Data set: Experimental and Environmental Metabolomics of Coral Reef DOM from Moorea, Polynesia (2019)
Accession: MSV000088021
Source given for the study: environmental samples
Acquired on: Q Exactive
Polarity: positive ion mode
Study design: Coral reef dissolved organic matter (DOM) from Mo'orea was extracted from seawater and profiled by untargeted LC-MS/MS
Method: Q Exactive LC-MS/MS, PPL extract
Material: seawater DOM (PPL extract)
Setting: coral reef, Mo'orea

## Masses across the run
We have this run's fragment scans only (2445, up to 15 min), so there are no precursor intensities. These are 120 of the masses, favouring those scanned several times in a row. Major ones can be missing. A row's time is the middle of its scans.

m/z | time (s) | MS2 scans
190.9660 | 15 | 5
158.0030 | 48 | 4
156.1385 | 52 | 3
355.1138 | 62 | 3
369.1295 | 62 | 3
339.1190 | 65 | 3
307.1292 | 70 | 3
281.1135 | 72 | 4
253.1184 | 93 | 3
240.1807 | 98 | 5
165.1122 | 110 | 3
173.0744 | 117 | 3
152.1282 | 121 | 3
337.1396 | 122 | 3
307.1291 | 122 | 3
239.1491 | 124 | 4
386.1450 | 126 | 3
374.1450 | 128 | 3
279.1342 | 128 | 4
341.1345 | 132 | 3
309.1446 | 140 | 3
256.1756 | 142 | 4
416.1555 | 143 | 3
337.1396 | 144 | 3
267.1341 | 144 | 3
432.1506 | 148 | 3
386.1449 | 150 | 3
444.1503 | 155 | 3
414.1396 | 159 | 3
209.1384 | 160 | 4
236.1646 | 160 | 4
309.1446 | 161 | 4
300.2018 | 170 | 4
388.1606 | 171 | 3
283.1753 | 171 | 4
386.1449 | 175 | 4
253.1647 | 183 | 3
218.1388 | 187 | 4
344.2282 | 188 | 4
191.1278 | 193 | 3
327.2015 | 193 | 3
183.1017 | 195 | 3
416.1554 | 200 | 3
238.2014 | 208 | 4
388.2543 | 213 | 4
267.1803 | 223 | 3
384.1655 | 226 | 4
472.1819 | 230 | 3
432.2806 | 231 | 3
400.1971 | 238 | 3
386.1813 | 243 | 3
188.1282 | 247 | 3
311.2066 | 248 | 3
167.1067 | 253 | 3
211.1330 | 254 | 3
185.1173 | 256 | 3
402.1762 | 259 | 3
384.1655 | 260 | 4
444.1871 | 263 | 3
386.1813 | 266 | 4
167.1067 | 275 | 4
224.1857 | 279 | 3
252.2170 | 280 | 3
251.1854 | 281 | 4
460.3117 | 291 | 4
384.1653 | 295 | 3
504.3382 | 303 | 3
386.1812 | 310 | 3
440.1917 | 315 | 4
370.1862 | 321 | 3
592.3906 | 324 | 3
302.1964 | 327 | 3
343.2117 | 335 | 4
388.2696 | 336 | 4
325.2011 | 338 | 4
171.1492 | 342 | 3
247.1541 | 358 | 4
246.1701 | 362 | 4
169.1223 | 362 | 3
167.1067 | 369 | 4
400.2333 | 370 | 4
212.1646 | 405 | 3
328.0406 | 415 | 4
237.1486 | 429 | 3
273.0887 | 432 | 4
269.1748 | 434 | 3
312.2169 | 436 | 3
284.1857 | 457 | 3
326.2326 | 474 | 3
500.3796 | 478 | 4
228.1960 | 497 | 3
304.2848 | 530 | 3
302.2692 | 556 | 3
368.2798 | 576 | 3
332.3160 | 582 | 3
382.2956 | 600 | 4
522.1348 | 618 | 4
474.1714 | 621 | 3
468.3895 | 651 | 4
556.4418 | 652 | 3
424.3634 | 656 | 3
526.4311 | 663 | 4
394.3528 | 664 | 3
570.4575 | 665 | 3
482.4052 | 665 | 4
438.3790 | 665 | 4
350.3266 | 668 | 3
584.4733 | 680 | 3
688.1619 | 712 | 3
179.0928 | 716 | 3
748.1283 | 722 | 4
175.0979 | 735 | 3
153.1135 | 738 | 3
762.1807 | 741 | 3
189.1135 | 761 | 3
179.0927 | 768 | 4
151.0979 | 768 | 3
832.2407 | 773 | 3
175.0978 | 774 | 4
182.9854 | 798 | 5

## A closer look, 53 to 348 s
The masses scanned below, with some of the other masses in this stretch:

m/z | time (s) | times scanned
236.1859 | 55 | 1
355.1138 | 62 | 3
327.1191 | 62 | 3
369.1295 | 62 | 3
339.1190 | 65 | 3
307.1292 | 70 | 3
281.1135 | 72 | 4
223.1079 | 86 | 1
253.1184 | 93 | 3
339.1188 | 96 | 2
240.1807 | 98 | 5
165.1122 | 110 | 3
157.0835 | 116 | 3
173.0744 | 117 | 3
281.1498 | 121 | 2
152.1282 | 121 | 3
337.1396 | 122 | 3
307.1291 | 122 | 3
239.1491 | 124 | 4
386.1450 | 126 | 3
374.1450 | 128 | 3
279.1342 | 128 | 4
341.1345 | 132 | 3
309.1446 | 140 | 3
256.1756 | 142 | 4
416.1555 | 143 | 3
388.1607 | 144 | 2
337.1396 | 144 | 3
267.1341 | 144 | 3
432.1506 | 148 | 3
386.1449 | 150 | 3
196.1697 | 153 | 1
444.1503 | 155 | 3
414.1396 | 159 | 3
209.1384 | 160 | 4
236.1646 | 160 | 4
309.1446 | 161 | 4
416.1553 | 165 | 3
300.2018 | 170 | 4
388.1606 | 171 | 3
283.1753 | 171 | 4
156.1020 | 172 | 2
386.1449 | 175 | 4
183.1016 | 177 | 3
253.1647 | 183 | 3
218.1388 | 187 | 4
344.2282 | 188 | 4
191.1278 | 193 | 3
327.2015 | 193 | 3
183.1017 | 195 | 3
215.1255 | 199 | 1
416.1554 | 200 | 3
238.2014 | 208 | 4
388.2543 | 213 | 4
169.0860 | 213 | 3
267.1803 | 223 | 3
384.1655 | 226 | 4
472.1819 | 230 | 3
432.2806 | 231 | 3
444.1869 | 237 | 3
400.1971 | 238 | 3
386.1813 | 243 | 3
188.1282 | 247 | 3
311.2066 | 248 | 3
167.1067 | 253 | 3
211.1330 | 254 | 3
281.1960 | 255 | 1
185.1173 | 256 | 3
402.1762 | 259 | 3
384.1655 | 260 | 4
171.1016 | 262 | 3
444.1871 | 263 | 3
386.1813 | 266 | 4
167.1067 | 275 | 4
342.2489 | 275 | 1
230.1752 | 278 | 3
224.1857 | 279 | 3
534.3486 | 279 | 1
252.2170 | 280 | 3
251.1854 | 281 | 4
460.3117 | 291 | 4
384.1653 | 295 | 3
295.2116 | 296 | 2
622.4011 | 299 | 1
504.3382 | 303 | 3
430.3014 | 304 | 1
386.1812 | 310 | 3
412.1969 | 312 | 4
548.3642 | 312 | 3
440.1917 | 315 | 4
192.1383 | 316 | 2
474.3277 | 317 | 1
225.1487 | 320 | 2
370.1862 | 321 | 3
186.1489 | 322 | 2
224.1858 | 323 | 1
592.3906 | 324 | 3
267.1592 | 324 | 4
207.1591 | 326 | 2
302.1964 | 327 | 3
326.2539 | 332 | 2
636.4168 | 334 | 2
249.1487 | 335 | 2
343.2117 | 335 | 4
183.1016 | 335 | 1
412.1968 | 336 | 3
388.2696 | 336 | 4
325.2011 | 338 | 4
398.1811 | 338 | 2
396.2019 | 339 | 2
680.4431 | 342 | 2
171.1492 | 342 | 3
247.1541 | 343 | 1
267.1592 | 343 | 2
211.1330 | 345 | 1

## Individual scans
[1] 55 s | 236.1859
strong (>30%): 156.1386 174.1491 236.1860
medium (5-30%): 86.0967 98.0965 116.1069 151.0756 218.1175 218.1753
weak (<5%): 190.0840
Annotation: Ion formula probably C11H26NO4+. Confidence 0.53.
Annotated peaks:
236.1860 C11H26NO4+ precursor
218.1753 C11H24NO3+ loss of H2O
174.1491 C9H20NO2+ loss of C2H6O2
156.1386 C9H18NO+
116.1069 C6H14NO+
98.0965 C6H12N+
86.0967 C5H12N+

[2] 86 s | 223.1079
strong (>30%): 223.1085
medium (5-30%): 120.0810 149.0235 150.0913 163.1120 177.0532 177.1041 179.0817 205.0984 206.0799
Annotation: Composition C11H15N2O3+; not identified further. Confidence 1.00.
Annotated peaks:
223.1085 C11H15N2O3+ precursor
179.0817 C9H11N2O2+ loss of C2H4O
150.0913 C9H12NO+ loss of C2H3NO2
149.0235 C8H5O3+ loss of C3H10N2
120.0810 C8H10N+

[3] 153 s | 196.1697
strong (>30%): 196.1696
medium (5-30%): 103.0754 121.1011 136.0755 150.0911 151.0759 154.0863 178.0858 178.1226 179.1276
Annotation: Ion formula probably C12H22NO+. Another ion of the same compound would help confirm this.

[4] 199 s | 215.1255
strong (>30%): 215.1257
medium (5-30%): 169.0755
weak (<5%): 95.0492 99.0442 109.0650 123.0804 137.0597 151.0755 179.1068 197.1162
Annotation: Ion formula probably C9H20NaO4+. Another ion of the same compound would help confirm this.

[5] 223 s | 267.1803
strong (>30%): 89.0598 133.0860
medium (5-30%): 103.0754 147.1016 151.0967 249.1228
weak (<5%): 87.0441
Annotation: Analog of Tetraethyleneglycol monobutyl ether (CCCCOCCOCCOCCOCCO); mass difference +15.9949, +O. 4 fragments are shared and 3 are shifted. That gives C12H26O6 ([M+H]+). The link is tentative.
Annotated peaks:
151.0967 C6H15O4+
133.0860 C6H13O3+
103.0754 C5H11O2+
89.0598 C4H9O2+
87.0441 C4H7O2+

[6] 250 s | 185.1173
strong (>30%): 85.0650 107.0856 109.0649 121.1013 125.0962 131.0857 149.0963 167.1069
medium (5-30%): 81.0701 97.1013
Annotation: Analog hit: 3-hydroxy-4-decenoic acid | CCCCCC=CC(O)CC(=O)O | [M+H-H2O]+ | delta +15.9949 | +O. (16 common, 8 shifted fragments) That gives C10H17O3+. The formula is firmer than the structure.
Annotated peaks:
167.1069 C10H15O2+ loss of H2O
149.0963 C10H13O+ loss of 2 H2O
131.0857 C10H11+ loss of 3 H2O
125.0962 C8H13O+ loss of C2H4O2
109.0649 C7H9O+ loss of C3H8O2
107.0856 C8H11+ loss of C2H6O3
85.0650 C5H9O+
81.0701 C6H9+

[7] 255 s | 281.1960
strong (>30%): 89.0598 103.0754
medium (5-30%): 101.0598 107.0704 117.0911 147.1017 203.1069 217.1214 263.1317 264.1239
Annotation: C13H29O6+; most likely C13H28O6 as [M+H]+. No structure assigned. Confidence 0.97.
Annotated peaks:
147.1017 C7H15O3+
117.0911 C6H13O2+
107.0704 C4H11O3+
103.0754 C5H11O2+
101.0598 C5H9O2+
89.0598 C4H9O2+

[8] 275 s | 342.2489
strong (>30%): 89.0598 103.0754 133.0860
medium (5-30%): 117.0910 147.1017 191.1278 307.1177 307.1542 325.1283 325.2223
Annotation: C15H36NO7+; most likely C15H32O7 as [M+NH4]+. No structure assigned. Confidence 0.92.
Annotated peaks:
325.2223 C15H33O7+ loss of NH3
147.1017 C7H15O3+
133.0860 C6H13O3+
117.0910 C6H13O2+
103.0754 C5H11O2+
89.0598 C4H9O2+

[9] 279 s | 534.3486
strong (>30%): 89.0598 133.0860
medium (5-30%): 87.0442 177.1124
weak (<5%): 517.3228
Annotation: C23H52NO12+; most likely C23H48O12 as [M+NH4]+. No structure assigned. Confidence 0.99.
Annotated peaks:
517.3228 C23H49O12+ loss of NH3
177.1124 C8H17O4+
133.0860 C6H13O3+
89.0598 C4H9O2+
87.0442 C4H7O2+

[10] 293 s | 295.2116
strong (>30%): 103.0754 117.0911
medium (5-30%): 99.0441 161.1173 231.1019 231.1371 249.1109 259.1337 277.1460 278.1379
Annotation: C14H31O6+; most likely C14H30O6 as [M+H]+. No structure assigned. Confidence 0.92.
Annotated peaks:
161.1173 C8H17O3+
117.0911 C6H13O2+
103.0754 C5H11O2+
99.0441 C5H7O2+

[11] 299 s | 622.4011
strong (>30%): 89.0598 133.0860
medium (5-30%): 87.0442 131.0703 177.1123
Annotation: C27H60NO14+; most likely C27H56O14 as [M+NH4]+. No structure assigned. Confidence 0.95. Class: Organooxygen compounds.
Annotated peaks:
177.1123 C8H17O4+
133.0860 C6H13O3+
131.0703 C6H11O3+
89.0598 C4H9O2+
87.0442 C4H7O2+

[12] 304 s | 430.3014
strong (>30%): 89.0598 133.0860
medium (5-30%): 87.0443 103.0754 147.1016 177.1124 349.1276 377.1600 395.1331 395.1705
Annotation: C19H44NO9+; most likely C19H40O9 as [M+NH4]+. No structure assigned. Confidence 0.98.
Annotated peaks:
177.1124 C8H17O4+
147.1016 C7H15O3+
133.0860 C6H13O3+
103.0754 C5H11O2+
89.0598 C4H9O2+
87.0443 C4H7O2+

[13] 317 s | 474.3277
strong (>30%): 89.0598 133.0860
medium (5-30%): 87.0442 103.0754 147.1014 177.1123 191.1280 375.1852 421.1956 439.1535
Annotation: C21H48NO10+; most likely C21H44O10 as [M+NH4]+. No structure assigned. Confidence 0.97.
Annotated peaks:
191.1280 C9H19O4+
177.1123 C8H17O4+
147.1014 C7H15O3+
133.0860 C6H13O3+
103.0754 C5H11O2+
89.0598 C4H9O2+
87.0442 C4H7O2+

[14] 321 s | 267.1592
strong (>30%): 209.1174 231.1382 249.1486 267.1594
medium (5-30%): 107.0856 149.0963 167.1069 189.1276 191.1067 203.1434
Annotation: Composition C15H23O4+; not identified further. Confidence 1.00.
Annotated peaks:
267.1594 C15H23O4+ precursor
249.1486 C15H21O3+ loss of H2O
231.1382 C15H19O2+ loss of 2 H2O
209.1174 C12H17O3+ loss of C3H6O
203.1434 C14H19O+ loss of CH2O2 + H2O
191.1067 C12H15O2+ loss of C3H8O2
189.1276 C13H17O+ loss of C2H6O3
167.1069 C10H15O2+
149.0963 C10H13O+
107.0856 C8H11+

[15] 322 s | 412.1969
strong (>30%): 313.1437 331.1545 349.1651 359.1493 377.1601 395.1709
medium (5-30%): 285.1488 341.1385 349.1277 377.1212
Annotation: C20H30NO8+; most likely C20H26O8 as [M+NH4]+. No structure assigned. Confidence 0.97.
Annotated peaks:
395.1709 C20H27O8+ loss of NH3
377.1601 C20H25O7+ loss of H2O + NH3
359.1493 C20H23O6+ loss of 2 H2O + NH3
349.1651 C19H25O6+ loss of CH5NO2
349.1277 C18H21O7+
341.1385 C20H21O5+
331.1545 C19H23O5+
313.1437 C19H21O4+
285.1488 C18H21O3+

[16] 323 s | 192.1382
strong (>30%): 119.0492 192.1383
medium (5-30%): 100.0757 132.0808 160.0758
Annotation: [M+H]+ of C12H17NO, probably DEET, CCN(CC)C(=O)c1cccc(C)c1. Confidence 0.90.
Annotated peaks:
192.1383 C12H18NO+ precursor
132.0808 C9H10N+ loss of C3H8O
119.0492 C8H7O+ (piece *C(=O)c1cccc(C)c1)
100.0757 C5H10NO+ (piece *C(=O)N(CC)CC)
Ranked candidates for C12H17NO [M+H]+:
DEET, CCN(CC)C(=O)c1cccc(C)c1 90%
not listed 10%

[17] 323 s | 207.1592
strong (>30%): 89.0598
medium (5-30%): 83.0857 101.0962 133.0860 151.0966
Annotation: Composition C10H23O4+; not identified further. Confidence 1.00.
Annotated peaks:
151.0966 C6H15O4+ loss of C4H8
133.0860 C6H13O3+ loss of C4H10O
101.0962 C6H13O+
89.0598 C4H9O2+
83.0857 C6H11+

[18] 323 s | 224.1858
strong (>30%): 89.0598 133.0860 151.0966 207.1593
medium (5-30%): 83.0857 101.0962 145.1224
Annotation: C10H22O4, seen as [M+NH4]+; assigned to Triethylene glycol monobutyl ether, CCCCOCCOCCOCCO. Confidence 0.96.
Annotated peaks:
207.1593 C10H23O4+ loss of NH3
151.0966 C6H15O4+ (piece *OCCOCCOCCO)
145.1224 C8H17O2+ (piece *CCOCCOCCCC)
101.0962 C6H13O+ (piece *CCOCCCC)
89.0598 C4H9O2+ (piece *CCOCCO)
83.0857 C6H11+
Ranked candidates for C10H22O4 [M+NH4]+:
Triethylene glycol monobutyl ether, CCCCOCCOCCOCCO 96%
not listed 4%

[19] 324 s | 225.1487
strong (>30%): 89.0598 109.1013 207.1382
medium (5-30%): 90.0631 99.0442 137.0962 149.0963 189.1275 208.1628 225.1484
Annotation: Composition C13H21O3+; not identified further. Confidence 1.00.
Annotated peaks:
225.1484 C13H21O3+ precursor
207.1382 C13H19O2+ loss of H2O
189.1275 C13H17O+ loss of 2 H2O
149.0963 C10H13O+ loss of C3H8O2
137.0962 C9H13O+ loss of C4H8O2
109.1013 C8H13+
99.0442 C5H7O2+

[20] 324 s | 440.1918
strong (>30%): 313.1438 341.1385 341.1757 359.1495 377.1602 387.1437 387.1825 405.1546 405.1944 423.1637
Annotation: C21H30NO9+; most likely C21H26O9 as [M+NH4]+. No structure assigned. Confidence 0.98.
Annotated peaks:
405.1546 C21H25O8+ loss of H2O + NH3
387.1437 C21H23O7+ loss of 2 H2O + NH3
377.1602 C20H25O7+ loss of CH5NO2
359.1495 C20H23O6+
341.1385 C20H21O5+
313.1438 C19H21O4+

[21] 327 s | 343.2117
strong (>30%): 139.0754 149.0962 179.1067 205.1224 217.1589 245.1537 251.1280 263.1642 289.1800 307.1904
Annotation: Composition C18H31O6+; not identified further. Confidence 1.00.
Annotated peaks:
307.1904 C18H27O4+ loss of 2 H2O
289.1800 C18H25O3+ loss of 3 H2O
263.1642 C16H23O3+
245.1537 C16H21O2+
217.1589 C15H21O+
179.1067 C11H15O2+
149.0962 C10H13O+
139.0754 C8H11O2+

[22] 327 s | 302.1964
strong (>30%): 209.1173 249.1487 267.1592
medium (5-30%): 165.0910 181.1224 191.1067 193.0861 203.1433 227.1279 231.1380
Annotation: Composition C15H28NO5+; not identified further. Confidence 1.00.
Annotated peaks:
267.1592 C15H23O4+ loss of H2O + NH3
249.1487 C15H21O3+ loss of 2 H2O + NH3
231.1380 C15H19O2+
227.1279 C12H19O4+ loss of C3H9NO
209.1173 C12H17O3+
203.1433 C14H19O+
191.1067 C12H15O2+
181.1224 C11H17O2+
165.0910 C10H13O2+

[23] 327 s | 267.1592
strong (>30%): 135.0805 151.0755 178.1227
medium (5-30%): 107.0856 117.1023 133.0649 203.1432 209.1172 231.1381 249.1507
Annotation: Composition C15H23O4+; not identified further. Confidence 1.00.
Annotated peaks:
231.1381 C15H19O2+ loss of 2 H2O
209.1172 C12H17O3+ loss of C3H6O
203.1432 C14H19O+ loss of CH2O2 + H2O
151.0755 C9H11O2+
135.0805 C9H11O+
133.0649 C9H9O+
107.0856 C8H11+

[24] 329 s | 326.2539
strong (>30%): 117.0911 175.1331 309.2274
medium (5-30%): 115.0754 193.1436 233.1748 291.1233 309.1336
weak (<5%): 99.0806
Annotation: C15H36NO6+; most likely C15H32O6 as [M+NH4]+. No structure assigned. Confidence 1.00. Class: Organooxygen compounds.
Annotated peaks:
309.2274 C15H33O6+ loss of NH3
233.1748 C12H25O4+
193.1436 C9H21O4+
175.1331 C9H19O3+
117.0911 C6H13O2+
115.0754 C6H11O2+
99.0806 C6H11O+

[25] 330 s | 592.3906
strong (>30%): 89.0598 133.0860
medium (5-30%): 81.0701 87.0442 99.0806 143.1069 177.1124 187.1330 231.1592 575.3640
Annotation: C26H58NO13+; most likely C26H54O13 as [M+NH4]+. No structure assigned. Confidence 0.99. Class: Organooxygen compounds.
Annotated peaks:
575.3640 C26H55O13+ loss of NH3
231.1592 C12H23O4+
187.1330 C10H19O3+
177.1124 C8H17O4+
143.1069 C8H15O2+
133.0860 C6H13O3+
99.0806 C6H11O+
89.0598 C4H9O2+
87.0442 C4H7O2+
81.0701 C6H9+

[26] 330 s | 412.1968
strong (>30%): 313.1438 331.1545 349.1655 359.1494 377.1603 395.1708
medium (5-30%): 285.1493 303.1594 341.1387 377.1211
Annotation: C20H30NO8+; most likely C20H26O8 as [M+NH4]+. No structure assigned. Confidence 0.98.
Annotated peaks:
395.1708 C20H27O8+ loss of NH3
377.1603 C20H25O7+ loss of H2O + NH3
359.1494 C20H23O6+ loss of 2 H2O + NH3
349.1655 C19H25O6+ loss of CH5NO2
341.1387 C20H21O5+
331.1545 C19H23O5+
313.1438 C19H21O4+
303.1594 C18H23O4+
285.1493 C18H21O3+

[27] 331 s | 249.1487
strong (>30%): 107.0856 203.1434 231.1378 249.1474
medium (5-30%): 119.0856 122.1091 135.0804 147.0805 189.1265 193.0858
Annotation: Composition C15H21O3+; not identified further. Confidence 1.00.
Annotated peaks:
249.1474 C15H21O3+ precursor
231.1378 C15H19O2+ loss of H2O
203.1434 C14H19O+ loss of CH2O2
193.0858 C11H13O3+ loss of C4H8
147.0805 C10H11O+
135.0804 C9H11O+
119.0856 C9H11+
107.0856 C8H11+

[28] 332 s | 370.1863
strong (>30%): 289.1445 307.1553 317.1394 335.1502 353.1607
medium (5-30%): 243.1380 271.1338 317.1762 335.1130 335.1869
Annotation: C18H28NO7+; most likely C18H24O7 as [M+NH4]+. No structure assigned. Confidence 0.99.
Annotated peaks:
353.1607 C18H25O7+ loss of NH3
335.1502 C18H23O6+ loss of H2O + NH3
317.1394 C18H21O5+ loss of 2 H2O + NH3
289.1445 C17H21O4+
271.1338 C17H19O3+
243.1380 C16H19O2+

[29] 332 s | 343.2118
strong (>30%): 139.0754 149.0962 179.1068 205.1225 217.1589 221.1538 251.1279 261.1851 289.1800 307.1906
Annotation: Composition C18H31O6+; not identified further. Confidence 1.00.
Annotated peaks:
307.1906 C18H27O4+ loss of 2 H2O
289.1800 C18H25O3+ loss of 3 H2O
261.1851 C17H25O2+
221.1538 C14H21O2+
217.1589 C15H21O+
179.1068 C11H15O2+
149.0962 C10H13O+
139.0754 C8H11O2+

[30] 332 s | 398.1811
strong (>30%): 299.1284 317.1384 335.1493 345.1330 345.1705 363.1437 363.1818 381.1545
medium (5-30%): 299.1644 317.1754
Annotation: C19H28NO8+; most likely C19H24O8 as [M+NH4]+. No structure assigned. Confidence 0.97.
Annotated peaks:
381.1545 C19H25O8+ loss of NH3
363.1437 C19H23O7+ loss of H2O + NH3
345.1330 C19H21O6+ loss of 2 H2O + NH3
335.1493 C18H23O6+ loss of CH5NO2
317.1384 C18H21O5+
299.1284 C18H19O4+

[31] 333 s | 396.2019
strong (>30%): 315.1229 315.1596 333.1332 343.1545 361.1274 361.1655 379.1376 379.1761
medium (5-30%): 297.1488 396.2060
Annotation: C20H30NO7+; most likely C20H26O7 as [M+NH4]+. No structure assigned. Confidence 0.98.
Annotated peaks:
396.2060 C20H30NO7+ precursor
379.1761 C20H27O7+ loss of NH3
361.1655 C20H25O6+ loss of H2O + NH3
343.1545 C20H23O5+ loss of 2 H2O + NH3
333.1332 C18H21O6+
315.1596 C19H23O4+
315.1229 C18H19O5+
297.1488 C19H21O3+

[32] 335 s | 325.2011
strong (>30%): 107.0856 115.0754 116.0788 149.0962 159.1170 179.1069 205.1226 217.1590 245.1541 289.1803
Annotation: Composition C18H29O5+; not identified further. Confidence 0.99.
Annotated peaks:
289.1803 C18H25O3+ loss of 2 H2O
245.1541 C16H21O2+
217.1590 C15H21O+
205.1226 C13H17O2+
179.1069 C11H15O2+
159.1170 C12H15+
149.0962 C10H13O+
115.0754 C6H11O2+
107.0856 C8H11+

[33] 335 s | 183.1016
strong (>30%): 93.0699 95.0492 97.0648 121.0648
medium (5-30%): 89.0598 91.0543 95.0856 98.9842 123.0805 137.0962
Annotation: Composition C10H15O3+; not identified further. Confidence 1.00.
Annotated peaks:
137.0962 C9H13O+ loss of CH2O2
123.0805 C8H11O+ loss of C2H4O2
121.0648 C8H9O+ loss of C2H6O2
97.0648 C6H9O+ loss of C4H6O2
95.0856 C7H11+ loss of C3H4O3
95.0492 C6H7O+ loss of C4H8O2
93.0699 C7H9+ loss of C3H6O3
91.0543 C7H7+ loss of C3H8O3
89.0598 C4H9O2+ loss of C6H6O

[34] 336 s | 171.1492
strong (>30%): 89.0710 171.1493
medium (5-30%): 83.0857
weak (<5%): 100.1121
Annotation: C9H19N2O+; most likely C9H18N2O as [M+H]+. No structure assigned. Confidence 0.93.
Annotated peaks:
171.1493 C9H19N2O+ precursor
100.1121 C6H14N+ loss of C3H5NO
89.0710 C3H9N2O+ loss of C6H10
83.0857 C6H11+ loss of C3H8N2O
Ranked candidates for C9H18N2O [M+H]+:
2-amino-N-cyclohexylpropanamide, CC(N)C(=O)NC1CCCCC1 8%
2-(methylamino)-N-(1-methylcyclopentyl)acetamide, CNCC(=O)NC1(C)CCCC1 4%
1-Cyclohexyl-3-ethylurea, CCNC(=O)NC1CCCCC1 4%
not listed 84%

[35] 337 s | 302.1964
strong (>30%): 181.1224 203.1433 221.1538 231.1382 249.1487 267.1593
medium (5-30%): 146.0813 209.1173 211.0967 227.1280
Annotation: C15H28NO5+; most likely C15H24O5 as [M+NH4]+. No structure assigned. Confidence 0.99.
Annotated peaks:
267.1593 C15H23O4+ loss of H2O + NH3
249.1487 C15H21O3+ loss of 2 H2O + NH3
231.1382 C15H19O2+
227.1280 C12H19O4+ loss of C3H9NO
221.1538 C14H21O2+
209.1173 C12H17O3+
203.1433 C14H19O+
181.1224 C11H17O2+

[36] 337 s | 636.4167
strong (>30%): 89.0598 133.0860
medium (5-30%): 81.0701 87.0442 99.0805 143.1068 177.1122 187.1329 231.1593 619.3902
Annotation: C28H62NO14+; most likely C28H58O14 as [M+NH4]+. No structure assigned. Confidence 0.99.
Annotated peaks:
619.3902 C28H59O14+ loss of NH3
231.1593 C12H23O4+
187.1329 C10H19O3+
177.1122 C8H17O4+
143.1068 C8H15O2+
133.0860 C6H13O3+
99.0805 C6H11O+
89.0598 C4H9O2+
87.0442 C4H7O2+
81.0701 C6H9+

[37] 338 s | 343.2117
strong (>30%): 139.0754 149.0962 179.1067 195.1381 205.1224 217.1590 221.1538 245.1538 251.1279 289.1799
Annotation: C18H31O6+; most likely C18H30O6 as [M+H]+. No structure assigned. Confidence 0.91.
Annotated peaks:
289.1799 C18H25O3+ loss of 3 H2O
245.1538 C16H21O2+
221.1538 C14H21O2+
217.1590 C15H21O+
195.1381 C12H19O2+
179.1067 C11H15O2+
149.0962 C10H13O+
139.0754 C8H11O2+

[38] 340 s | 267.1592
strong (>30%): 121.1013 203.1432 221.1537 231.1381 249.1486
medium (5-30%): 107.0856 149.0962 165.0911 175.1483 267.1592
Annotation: Composition C15H23O4+; not identified further. Confidence 1.00.
Annotated peaks:
267.1592 C15H23O4+ precursor
249.1486 C15H21O3+ loss of H2O
231.1381 C15H19O2+ loss of 2 H2O
221.1537 C14H21O2+ loss of CH2O2
203.1432 C14H19O+ loss of CH2O2 + H2O
175.1483 C13H19+ loss of C2H4O4
165.0911 C10H13O2+
149.0962 C10H13O+
121.1013 C9H13+
107.0856 C8H11+

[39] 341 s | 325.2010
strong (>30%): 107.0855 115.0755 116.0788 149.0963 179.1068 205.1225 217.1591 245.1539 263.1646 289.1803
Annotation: Elutes with scan 37, and the two masses fit one molecule, C18H30O6, as [M+H]+ there and [M+H-H2O]+ here. So this ion is probably C18H29O5+.
Annotated peaks:
289.1803 C18H25O3+ loss of 2 H2O
263.1646 C16H23O3+ loss of C2H6O2
245.1539 C16H21O2+
217.1591 C15H21O+
205.1225 C13H17O2+
179.1068 C11H15O2+
149.0963 C10H13O+
115.0755 C6H11O2+
107.0855 C8H11+

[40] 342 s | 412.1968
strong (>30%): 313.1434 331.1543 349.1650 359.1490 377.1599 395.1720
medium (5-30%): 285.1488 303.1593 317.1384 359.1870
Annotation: C20H30NO8+; most likely C20H26O8 as [M+NH4]+. No structure assigned. Confidence 0.98.
Annotated peaks:
377.1599 C20H25O7+ loss of H2O + NH3
359.1490 C20H23O6+ loss of 2 H2O + NH3
349.1650 C19H25O6+ loss of CH5NO2
331.1543 C19H23O5+
317.1384 C18H21O5+
313.1434 C19H21O4+
303.1593 C18H23O4+
285.1488 C18H21O3+

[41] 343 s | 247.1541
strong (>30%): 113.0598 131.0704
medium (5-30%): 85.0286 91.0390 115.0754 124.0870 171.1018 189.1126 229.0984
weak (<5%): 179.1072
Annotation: C12H23O5+; most likely C12H22O5 as [M+H]+. No structure assigned. Confidence 0.93.
Annotated peaks:
189.1126 C9H17O4+ loss of C3H6O
179.1072 C11H15O2+
171.1018 C9H15O3+ loss of C3H8O2
131.0704 C6H11O3+
115.0754 C6H11O2+
113.0598 C6H9O2+
91.0390 C3H7O3+
85.0286 C4H5O2+

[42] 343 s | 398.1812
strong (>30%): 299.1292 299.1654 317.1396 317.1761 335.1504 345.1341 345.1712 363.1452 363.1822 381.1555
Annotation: C19H28NO8+; most likely C19H24O8 as [M+NH4]+. No structure assigned. Confidence 0.96.
Annotated peaks:
381.1555 C19H25O8+ loss of NH3
363.1452 C19H23O7+ loss of H2O + NH3
345.1341 C19H21O6+ loss of 2 H2O + NH3
317.1396 C18H21O5+

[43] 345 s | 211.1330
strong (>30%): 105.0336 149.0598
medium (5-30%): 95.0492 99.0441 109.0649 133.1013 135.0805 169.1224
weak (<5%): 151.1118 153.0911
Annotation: Composition C12H19O3+; not identified further. Confidence 1.00.
Annotated peaks:
169.1224 C10H17O2+ loss of C2H2O
153.0911 C9H13O2+ loss of C3H6O
151.1118 C10H15O+ loss of C2H4O2
149.0598 C9H9O2+
135.0805 C9H11O+ loss of C3H8O2
133.1013 C10H13+ loss of C2H6O3
109.0649 C7H9O+
105.0336 C7H5O+
99.0441 C5H7O2+
95.0492 C6H7O+

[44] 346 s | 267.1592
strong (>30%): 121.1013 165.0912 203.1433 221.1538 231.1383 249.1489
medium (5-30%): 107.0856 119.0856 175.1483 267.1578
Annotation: Composition C15H23O4+; not identified further. Confidence 1.00.
Annotated peaks:
267.1578 C15H23O4+ precursor
249.1489 C15H21O3+ loss of H2O
231.1383 C15H19O2+ loss of 2 H2O
221.1538 C14H21O2+ loss of CH2O2
203.1433 C14H19O+ loss of CH2O2 + H2O
175.1483 C13H19+ loss of C2H4O4
165.0912 C10H13O2+
121.1013 C9H13+
119.0856 C9H11+
107.0856 C8H11+

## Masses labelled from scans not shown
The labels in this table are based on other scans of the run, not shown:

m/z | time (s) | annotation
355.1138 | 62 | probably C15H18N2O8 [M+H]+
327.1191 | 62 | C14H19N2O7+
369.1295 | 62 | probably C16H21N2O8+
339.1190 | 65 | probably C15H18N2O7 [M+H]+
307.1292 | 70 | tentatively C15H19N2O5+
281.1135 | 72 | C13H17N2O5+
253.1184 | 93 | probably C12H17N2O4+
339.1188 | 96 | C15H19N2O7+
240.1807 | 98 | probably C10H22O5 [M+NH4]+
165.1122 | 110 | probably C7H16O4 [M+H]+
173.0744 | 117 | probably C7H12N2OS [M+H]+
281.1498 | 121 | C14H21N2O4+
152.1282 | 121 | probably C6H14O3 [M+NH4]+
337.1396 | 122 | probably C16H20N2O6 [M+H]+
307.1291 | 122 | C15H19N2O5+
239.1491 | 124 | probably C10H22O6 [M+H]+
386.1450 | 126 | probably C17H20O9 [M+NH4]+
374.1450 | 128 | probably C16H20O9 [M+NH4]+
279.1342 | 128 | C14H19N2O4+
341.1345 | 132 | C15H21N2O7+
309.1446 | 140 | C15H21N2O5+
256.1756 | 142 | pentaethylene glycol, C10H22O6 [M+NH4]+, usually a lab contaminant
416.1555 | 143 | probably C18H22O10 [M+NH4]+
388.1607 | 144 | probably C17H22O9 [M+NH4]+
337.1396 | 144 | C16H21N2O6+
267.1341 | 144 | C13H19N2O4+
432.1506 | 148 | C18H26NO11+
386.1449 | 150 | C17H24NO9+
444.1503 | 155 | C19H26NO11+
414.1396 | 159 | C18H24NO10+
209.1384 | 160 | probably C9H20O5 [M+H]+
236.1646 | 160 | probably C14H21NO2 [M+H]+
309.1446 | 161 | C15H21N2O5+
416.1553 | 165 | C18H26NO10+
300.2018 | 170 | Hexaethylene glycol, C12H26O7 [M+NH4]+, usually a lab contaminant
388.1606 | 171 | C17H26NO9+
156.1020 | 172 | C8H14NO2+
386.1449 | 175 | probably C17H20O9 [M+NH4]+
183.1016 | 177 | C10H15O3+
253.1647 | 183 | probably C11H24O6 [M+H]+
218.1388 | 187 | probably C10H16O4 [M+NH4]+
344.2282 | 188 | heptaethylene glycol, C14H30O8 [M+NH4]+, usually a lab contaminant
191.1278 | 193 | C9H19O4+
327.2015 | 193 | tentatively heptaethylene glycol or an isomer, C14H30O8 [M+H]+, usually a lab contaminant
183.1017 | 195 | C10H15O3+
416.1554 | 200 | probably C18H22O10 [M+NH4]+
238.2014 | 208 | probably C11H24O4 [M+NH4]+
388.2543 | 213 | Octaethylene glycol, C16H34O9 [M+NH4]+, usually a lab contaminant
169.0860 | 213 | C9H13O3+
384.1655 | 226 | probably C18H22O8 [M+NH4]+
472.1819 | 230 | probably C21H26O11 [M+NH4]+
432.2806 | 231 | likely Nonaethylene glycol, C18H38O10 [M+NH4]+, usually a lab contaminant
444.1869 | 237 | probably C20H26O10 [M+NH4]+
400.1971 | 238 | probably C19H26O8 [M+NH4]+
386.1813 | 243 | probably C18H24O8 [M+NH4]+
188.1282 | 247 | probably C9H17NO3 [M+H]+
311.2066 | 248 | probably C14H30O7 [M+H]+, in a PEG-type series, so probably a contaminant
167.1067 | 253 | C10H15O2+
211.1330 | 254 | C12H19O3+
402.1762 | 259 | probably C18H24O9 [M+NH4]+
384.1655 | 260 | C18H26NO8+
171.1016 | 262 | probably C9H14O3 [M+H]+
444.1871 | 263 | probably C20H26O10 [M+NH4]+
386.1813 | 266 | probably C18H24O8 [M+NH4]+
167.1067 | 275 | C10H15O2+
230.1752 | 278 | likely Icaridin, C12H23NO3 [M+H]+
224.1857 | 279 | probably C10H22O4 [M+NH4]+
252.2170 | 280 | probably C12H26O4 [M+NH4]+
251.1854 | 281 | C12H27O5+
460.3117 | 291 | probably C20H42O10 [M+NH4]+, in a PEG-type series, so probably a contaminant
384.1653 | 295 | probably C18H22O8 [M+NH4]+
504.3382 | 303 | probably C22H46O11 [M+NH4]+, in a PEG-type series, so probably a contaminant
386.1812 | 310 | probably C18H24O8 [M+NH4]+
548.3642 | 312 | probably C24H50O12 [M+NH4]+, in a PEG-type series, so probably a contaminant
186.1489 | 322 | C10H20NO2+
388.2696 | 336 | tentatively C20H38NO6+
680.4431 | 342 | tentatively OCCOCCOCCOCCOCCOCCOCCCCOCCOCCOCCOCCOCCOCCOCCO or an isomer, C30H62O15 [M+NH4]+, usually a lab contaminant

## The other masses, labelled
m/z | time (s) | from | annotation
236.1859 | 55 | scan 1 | tentatively C11H26NO4+
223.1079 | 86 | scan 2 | C11H15N2O3+
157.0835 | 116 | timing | probably [M+Na]+ of the molecule that gives 152.1282 (C6H14O3)
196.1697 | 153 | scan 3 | tentatively C12H22NO+
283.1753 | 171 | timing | probably [M+H]+ of the molecule that gives 300.2018 (Hexaethylene glycol), usually a lab contaminant
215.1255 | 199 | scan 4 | tentatively C9H20NaO4+
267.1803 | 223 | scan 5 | probably C12H26O6 [M+H]+, in a PEG-type series, so probably a contaminant
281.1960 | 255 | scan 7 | probably C13H28O6 [M+H]+
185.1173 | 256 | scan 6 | C10H17O3+
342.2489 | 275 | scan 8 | probably C15H32O7 [M+NH4]+
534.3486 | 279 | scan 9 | probably C23H48O12 [M+NH4]+, in a PEG-type series, so probably a contaminant
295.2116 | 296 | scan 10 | probably C14H30O6 [M+H]+
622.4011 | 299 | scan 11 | probably C27H56O14 [M+NH4]+
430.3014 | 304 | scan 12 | probably C19H40O9 [M+NH4]+
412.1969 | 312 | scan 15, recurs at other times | probably C20H26O8 [M+NH4]+ (perhaps background, or a peak's tail)
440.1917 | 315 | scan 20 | probably C21H26O9 [M+NH4]+
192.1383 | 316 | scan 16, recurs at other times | likely DEET, C12H17NO [M+H]+ (perhaps background, or a peak's tail)
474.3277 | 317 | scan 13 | probably C21H44O10 [M+NH4]+
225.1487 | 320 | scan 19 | C13H21O3+
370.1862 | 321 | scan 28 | probably C18H24O7 [M+NH4]+
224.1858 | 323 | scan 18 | Triethylene glycol monobutyl ether, C10H22O4 [M+NH4]+, usually a lab contaminant
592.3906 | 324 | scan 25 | probably C26H54O13 [M+NH4]+, in a PEG-type series, so probably a contaminant
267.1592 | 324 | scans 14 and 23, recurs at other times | C15H23O4+ (perhaps background, or a peak's tail)
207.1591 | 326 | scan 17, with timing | probably [M+H]+ of the molecule that gives 224.1858 (Triethylene glycol monobutyl ether), usually a lab contaminant
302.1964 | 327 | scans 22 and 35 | probably C15H24O5 [M+NH4]+
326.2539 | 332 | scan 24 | probably C15H32O6 [M+NH4]+
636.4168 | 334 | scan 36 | probably C28H58O14 [M+NH4]+, in a PEG-type series, so probably a contaminant
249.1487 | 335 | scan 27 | C15H21O3+
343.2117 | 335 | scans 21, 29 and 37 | probably C18H30O6 [M+H]+
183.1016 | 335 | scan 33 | C10H15O3+
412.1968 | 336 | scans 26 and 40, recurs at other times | probably C20H26O8 [M+NH4]+ (perhaps background, or a peak's tail)
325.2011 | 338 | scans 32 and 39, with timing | probably [M+H-H2O]+ of the molecule that gives 343.2117 (C18H30O6)
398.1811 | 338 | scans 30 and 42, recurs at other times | probably C19H24O8 [M+NH4]+ (perhaps background, or a peak's tail)
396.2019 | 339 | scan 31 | probably C20H26O7 [M+NH4]+
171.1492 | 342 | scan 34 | probably C9H18N2O [M+H]+
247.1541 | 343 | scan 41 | probably C12H22O5 [M+H]+
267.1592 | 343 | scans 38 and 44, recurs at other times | C15H23O4+ (perhaps background, or a peak's tail)
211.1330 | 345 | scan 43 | C12H19O3+

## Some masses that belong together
- At 121 s, 2 masses probably come from one molecule, C6H14O3: 152.1282 [M+NH4]+ and 157.0835 [M+Na]+.
- At 170 s, 2 masses probably come from one molecule, Hexaethylene glycol (C12H26O7), usually a lab contaminant: 300.2018 [M+NH4]+ and 283.1753 [M+H]+.
- At 323 s, 2 masses probably come from one molecule, Triethylene glycol monobutyl ether (C10H22O4), usually a lab contaminant: 224.1858 [M+NH4]+ and 207.1591 [M+H]+.
- At 335 s, 2 masses probably come from one molecule, C18H30O6: 343.2117 [M+H]+ and 325.2011 [M+H-H2O]+.